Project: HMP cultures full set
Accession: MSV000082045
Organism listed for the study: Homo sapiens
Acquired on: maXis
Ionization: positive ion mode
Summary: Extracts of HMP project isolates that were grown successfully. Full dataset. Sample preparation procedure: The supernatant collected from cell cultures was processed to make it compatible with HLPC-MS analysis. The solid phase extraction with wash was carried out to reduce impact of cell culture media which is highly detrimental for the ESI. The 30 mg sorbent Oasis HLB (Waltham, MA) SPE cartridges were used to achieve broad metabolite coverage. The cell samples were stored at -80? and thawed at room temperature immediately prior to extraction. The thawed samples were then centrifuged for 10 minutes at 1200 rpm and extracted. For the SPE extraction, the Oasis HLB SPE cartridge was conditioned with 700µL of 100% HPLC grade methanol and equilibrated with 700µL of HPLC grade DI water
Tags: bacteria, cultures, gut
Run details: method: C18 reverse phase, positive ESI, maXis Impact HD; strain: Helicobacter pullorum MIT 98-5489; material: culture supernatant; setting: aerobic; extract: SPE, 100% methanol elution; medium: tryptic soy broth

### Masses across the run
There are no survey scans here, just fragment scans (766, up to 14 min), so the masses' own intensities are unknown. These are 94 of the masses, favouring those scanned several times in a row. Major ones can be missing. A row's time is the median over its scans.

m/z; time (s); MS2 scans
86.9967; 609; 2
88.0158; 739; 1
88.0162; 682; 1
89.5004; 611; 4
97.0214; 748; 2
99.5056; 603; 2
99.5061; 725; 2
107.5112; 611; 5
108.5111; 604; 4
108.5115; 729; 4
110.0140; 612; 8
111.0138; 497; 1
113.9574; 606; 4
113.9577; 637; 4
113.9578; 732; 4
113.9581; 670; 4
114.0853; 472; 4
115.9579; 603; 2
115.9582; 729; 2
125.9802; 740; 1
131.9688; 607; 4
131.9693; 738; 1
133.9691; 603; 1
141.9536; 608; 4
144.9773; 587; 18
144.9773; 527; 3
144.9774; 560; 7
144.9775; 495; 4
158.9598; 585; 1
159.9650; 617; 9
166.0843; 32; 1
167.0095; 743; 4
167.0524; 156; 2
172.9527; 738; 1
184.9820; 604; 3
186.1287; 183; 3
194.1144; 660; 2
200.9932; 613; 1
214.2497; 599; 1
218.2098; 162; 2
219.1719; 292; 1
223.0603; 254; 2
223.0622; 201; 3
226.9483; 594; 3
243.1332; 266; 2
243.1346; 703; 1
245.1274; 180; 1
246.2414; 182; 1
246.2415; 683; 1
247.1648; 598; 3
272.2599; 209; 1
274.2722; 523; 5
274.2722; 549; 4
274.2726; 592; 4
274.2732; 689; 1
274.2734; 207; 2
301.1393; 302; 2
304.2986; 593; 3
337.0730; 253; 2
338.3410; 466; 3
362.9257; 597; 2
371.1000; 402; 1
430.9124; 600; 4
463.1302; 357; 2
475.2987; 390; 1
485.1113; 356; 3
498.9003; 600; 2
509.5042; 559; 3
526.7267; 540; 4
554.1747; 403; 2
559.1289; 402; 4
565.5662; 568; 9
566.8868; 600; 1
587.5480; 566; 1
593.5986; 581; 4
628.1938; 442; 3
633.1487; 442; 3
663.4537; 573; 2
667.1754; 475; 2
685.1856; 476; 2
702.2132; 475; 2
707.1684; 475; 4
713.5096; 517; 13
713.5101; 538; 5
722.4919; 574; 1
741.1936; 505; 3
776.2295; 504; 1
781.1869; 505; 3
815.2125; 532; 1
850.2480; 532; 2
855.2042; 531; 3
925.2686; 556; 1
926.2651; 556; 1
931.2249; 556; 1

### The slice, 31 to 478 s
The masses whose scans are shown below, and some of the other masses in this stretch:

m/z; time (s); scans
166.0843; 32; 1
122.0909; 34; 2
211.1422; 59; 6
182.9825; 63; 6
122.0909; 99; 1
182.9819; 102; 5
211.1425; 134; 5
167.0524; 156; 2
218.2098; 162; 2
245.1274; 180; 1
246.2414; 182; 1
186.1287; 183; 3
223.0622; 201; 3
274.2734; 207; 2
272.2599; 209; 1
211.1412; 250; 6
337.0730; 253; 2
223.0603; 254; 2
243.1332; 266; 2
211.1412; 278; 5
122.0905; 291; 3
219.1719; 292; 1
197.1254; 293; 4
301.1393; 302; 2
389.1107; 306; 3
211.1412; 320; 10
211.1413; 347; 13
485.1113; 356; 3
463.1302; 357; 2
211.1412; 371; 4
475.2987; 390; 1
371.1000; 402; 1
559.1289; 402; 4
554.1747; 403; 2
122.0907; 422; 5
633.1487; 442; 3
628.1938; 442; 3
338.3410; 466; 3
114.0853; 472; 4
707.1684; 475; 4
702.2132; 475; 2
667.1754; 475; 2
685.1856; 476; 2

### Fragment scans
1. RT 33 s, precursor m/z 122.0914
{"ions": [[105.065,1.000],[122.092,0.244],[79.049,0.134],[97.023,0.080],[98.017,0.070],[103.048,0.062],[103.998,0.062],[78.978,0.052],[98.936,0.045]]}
Neutral losses: NH3 to 105.065.

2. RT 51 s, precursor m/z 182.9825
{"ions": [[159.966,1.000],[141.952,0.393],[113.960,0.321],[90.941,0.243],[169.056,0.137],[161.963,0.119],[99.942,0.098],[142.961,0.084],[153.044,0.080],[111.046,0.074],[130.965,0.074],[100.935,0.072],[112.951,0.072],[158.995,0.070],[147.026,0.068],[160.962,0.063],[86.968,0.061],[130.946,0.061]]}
Reads as inorganic or metal-containing ion.

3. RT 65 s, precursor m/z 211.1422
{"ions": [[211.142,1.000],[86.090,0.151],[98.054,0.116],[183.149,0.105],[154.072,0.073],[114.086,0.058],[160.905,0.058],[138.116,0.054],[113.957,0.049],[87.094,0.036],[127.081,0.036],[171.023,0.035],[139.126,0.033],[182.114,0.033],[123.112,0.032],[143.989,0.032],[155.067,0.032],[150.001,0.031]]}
Ion formula probably C11H19N2O2+. This scan alone may not settle the call.

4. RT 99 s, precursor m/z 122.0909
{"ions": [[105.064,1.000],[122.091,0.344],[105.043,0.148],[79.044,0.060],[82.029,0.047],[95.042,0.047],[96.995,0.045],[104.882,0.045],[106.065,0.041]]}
Neutral losses: NH3 to 105.064.

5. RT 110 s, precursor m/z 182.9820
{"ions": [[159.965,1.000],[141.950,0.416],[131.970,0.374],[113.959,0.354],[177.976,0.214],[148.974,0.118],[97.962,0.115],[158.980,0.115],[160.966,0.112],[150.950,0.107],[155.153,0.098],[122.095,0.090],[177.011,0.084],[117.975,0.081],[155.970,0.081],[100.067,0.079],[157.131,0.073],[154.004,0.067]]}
Reads as inorganic or metal-containing ion. This scan alone may not settle the call.

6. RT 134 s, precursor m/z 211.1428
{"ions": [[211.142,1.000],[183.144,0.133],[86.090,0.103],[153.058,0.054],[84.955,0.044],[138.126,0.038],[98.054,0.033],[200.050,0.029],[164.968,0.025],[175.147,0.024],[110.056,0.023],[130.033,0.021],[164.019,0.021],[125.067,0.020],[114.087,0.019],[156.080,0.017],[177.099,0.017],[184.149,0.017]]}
No annotation.

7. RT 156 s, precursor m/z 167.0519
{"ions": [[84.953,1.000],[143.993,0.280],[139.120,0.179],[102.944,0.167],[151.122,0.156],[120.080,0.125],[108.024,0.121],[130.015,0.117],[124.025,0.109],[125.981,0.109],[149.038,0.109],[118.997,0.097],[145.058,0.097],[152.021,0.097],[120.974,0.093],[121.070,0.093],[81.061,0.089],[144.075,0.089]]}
No confident match or formula.

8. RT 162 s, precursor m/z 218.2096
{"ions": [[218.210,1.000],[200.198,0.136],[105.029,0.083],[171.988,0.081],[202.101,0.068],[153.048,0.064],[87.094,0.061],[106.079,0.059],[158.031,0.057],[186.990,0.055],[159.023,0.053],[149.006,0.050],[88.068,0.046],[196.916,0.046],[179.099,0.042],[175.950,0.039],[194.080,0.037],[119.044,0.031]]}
Ion formula probably C12H28NO2+. This scan alone may not settle the call.

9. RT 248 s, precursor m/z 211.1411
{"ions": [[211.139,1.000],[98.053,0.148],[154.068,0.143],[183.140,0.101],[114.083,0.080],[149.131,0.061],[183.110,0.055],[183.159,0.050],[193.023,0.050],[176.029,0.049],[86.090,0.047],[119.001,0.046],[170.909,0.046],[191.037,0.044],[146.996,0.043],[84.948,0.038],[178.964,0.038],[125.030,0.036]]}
Neutral losses: C2H4 to 183.110.

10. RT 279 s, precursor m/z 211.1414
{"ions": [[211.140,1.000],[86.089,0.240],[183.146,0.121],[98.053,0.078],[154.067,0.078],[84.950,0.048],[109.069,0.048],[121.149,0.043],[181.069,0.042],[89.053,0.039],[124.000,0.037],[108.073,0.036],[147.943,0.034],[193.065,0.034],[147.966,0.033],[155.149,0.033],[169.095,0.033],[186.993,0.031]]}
Neutral losses: CO to 183.146, C3H6 to 169.095.

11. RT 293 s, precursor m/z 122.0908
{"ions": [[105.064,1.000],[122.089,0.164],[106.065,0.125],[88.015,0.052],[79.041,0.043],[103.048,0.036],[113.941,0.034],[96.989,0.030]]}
Neutral losses: NH3 to 105.064.

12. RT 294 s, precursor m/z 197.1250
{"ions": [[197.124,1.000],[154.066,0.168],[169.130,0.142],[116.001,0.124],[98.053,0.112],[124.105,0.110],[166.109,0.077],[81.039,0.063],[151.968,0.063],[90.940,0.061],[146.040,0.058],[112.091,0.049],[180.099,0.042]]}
Neutral losses: NH3 to 180.099, CO to 169.130.

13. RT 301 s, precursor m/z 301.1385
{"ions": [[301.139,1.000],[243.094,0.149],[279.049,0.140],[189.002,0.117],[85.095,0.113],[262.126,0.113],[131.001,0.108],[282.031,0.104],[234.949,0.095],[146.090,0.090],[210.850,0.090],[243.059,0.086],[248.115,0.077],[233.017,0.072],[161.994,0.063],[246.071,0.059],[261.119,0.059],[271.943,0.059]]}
Ion formula probably C16H22NaO4+. This scan alone may not settle the call.

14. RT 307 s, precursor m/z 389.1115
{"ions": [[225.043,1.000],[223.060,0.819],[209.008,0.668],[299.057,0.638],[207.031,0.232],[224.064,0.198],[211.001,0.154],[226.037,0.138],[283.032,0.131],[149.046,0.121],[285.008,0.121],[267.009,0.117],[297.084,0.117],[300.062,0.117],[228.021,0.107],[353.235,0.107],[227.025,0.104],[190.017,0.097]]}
Reads as siloxane background ion.

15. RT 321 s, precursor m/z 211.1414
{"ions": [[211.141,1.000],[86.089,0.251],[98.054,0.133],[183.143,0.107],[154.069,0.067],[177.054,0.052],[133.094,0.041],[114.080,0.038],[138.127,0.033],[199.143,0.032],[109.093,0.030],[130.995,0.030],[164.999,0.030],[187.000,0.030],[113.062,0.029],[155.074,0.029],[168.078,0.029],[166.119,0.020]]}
Neutral losses: C6H6 to 133.094.

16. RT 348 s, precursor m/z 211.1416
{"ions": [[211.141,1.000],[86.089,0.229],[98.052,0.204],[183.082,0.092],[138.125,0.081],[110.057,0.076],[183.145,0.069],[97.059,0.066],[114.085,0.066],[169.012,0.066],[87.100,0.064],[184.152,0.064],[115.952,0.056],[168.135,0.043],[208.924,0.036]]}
Neutral losses: CO to 183.145, HNCO to 168.135.

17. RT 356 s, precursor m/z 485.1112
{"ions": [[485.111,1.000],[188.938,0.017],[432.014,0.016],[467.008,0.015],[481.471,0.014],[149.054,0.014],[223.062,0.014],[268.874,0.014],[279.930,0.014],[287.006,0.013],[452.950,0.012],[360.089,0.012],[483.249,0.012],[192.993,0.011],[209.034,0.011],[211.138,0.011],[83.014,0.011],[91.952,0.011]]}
Ion formula probably C23H21F3N2NaO3S+. This ion alone may not settle the call.

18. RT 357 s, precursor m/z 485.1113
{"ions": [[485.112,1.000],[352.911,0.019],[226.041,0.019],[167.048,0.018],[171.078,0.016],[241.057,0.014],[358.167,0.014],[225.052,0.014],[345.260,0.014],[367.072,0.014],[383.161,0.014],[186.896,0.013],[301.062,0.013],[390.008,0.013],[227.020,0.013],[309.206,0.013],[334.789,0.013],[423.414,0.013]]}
Ion formula probably C23H21F3N2NaO3S+. This ion alone may not settle the call.
Annotated peaks: 358.167 C21H21F3N2+•; 485.112 C23H21F3N2NaO3S+ precursor

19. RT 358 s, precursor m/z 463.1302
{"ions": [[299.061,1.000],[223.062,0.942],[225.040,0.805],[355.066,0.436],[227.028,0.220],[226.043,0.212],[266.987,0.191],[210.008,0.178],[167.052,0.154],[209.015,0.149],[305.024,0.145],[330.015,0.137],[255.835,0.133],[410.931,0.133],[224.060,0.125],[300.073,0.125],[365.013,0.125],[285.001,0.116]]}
Reads as siloxane background ion.

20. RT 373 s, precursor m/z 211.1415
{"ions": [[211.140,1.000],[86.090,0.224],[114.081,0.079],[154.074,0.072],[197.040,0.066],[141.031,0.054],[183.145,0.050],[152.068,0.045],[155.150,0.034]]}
Neutral losses: CO to 183.145, C3H9N to 152.068.

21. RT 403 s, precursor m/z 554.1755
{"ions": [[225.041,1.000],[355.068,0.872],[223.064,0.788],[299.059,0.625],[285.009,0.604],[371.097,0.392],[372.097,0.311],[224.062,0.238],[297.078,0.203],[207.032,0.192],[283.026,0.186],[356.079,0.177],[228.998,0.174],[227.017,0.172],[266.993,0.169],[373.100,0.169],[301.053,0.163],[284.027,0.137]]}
Reads as siloxane background ion. This scan alone may not settle the call.

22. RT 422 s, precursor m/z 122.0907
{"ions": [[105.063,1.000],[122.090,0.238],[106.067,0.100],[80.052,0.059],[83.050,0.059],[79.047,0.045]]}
Neutral losses: NH3 to 105.063.

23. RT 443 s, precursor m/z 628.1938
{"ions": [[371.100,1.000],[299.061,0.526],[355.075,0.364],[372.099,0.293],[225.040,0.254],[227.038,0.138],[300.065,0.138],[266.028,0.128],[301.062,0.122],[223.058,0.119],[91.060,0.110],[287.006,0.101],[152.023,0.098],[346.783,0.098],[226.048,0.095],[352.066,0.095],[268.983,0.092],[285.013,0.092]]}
Reads as siloxane background ion. This scan alone may not settle the call.

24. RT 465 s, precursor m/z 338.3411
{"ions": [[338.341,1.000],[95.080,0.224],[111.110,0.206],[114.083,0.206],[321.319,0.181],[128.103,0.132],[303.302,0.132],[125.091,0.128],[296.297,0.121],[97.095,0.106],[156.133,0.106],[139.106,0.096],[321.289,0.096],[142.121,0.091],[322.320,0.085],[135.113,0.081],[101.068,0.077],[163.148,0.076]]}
Ion formula probably C22H44NO+.

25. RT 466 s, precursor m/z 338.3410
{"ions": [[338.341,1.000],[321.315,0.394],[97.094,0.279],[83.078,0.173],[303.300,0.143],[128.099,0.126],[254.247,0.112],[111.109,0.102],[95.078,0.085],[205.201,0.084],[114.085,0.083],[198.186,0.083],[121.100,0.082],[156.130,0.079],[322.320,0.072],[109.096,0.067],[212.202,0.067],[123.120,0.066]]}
Ion formula probably C22H44NO+.

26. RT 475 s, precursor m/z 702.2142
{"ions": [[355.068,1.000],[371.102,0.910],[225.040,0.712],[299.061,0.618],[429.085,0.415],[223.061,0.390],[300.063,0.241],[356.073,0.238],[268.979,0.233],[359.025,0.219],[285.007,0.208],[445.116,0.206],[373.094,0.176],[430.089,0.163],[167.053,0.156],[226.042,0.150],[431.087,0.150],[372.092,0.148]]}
Reads as siloxane background ion.

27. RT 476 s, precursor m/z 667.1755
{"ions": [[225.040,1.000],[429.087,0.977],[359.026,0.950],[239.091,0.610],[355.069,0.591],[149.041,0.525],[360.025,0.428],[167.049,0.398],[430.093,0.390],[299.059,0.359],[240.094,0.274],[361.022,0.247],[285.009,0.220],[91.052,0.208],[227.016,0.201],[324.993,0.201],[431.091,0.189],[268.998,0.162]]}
Reads as siloxane background ion.

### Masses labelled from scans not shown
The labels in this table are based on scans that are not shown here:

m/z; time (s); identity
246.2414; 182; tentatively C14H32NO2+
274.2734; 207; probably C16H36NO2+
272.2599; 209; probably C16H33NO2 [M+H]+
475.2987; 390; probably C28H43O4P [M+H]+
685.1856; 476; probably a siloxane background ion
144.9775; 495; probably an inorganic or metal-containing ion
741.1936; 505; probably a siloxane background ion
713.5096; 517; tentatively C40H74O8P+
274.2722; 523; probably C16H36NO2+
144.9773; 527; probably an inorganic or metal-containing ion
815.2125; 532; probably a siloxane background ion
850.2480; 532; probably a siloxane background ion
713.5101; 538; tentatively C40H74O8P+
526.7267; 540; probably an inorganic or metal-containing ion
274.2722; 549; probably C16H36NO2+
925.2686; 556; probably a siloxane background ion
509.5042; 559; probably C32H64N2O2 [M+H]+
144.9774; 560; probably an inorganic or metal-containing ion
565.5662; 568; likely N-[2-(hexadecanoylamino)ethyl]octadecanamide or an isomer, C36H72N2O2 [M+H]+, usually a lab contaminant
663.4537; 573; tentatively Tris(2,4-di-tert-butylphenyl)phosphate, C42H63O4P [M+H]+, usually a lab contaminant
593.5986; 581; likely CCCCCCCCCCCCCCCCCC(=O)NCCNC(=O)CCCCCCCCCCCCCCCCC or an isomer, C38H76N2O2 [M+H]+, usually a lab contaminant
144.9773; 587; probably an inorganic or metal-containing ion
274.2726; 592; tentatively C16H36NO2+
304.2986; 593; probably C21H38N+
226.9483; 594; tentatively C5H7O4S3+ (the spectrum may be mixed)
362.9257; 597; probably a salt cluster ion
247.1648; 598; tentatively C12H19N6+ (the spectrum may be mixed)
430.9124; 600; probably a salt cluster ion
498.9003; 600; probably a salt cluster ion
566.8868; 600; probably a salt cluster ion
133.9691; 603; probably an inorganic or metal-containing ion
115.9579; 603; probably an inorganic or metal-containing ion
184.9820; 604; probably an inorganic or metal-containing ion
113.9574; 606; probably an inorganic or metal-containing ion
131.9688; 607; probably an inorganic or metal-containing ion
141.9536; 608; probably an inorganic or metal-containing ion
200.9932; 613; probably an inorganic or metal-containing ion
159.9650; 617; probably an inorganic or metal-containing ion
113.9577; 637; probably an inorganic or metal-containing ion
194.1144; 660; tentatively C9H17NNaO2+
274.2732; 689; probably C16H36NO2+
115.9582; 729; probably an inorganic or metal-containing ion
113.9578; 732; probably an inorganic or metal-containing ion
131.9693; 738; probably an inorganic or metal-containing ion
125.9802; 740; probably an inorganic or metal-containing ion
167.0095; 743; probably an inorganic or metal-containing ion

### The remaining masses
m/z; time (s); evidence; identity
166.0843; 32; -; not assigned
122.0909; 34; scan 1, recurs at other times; not assigned (perhaps background, or a peak's tail)
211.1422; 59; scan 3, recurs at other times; tentatively C11H19N2O2+ (perhaps background, or a peak's tail)
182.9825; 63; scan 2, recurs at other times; probably an inorganic or metal-containing ion (perhaps background, or a peak's tail)
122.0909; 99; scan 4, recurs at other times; not assigned (perhaps background, or a peak's tail)
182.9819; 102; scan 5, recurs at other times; probably an inorganic or metal-containing ion (perhaps background, or a peak's tail)
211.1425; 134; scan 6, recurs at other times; not assigned (perhaps background, or a peak's tail)
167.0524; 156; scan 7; not assigned
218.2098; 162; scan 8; tentatively C12H28NO2+
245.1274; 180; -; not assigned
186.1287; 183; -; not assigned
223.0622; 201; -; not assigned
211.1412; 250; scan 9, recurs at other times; not assigned (perhaps background, or a peak's tail)
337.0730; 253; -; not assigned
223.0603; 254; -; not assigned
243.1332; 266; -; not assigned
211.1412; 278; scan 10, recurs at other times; not assigned (perhaps background, or a peak's tail)
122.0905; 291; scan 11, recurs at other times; not assigned (perhaps background, or a peak's tail)
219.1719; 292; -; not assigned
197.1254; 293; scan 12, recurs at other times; not assigned (perhaps background, or a peak's tail)
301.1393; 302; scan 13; tentatively C16H22NaO4+
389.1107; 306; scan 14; probably a siloxane background ion
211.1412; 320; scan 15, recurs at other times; not assigned (perhaps background, or a peak's tail)
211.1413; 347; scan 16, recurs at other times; not assigned (perhaps background, or a peak's tail)
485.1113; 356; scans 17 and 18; tentatively C23H21F3N2NaO3S+
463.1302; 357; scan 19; probably a siloxane background ion
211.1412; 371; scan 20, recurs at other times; not assigned (perhaps background, or a peak's tail)
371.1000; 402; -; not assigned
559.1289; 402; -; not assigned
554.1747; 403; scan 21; probably a siloxane background ion
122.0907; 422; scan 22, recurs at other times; not assigned (perhaps background, or a peak's tail)
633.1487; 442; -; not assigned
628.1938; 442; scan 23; probably a siloxane background ion
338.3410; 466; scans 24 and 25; tentatively C22H44NO+
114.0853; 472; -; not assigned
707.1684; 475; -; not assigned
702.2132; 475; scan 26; probably a siloxane background ion
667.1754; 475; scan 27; probably a siloxane background ion
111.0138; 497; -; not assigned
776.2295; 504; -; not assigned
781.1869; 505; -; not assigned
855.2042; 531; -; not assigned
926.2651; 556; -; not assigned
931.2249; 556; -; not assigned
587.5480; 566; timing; probably [M+Na]+ of the molecule that gives 565.5662 (likely N-[2-(hexadecanoylamino)ethyl]octadecanamide or an isomer), usually a lab contaminant
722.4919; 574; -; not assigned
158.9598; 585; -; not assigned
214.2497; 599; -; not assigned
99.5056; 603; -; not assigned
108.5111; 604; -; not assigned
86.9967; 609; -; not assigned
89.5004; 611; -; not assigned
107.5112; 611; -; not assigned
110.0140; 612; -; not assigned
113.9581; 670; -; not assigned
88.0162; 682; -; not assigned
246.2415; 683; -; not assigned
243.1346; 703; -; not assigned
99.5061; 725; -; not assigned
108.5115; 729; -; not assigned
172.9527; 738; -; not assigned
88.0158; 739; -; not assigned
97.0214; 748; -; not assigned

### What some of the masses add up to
- At 568 s, 2 masses probably come from one molecule, likely N-[2-(hexadecanoylamino)ethyl]octadecanamide or an isomer (C36H72N2O2), usually a lab contaminant: 565.5662 [M+H]+ and 587.5480 [M+Na]+.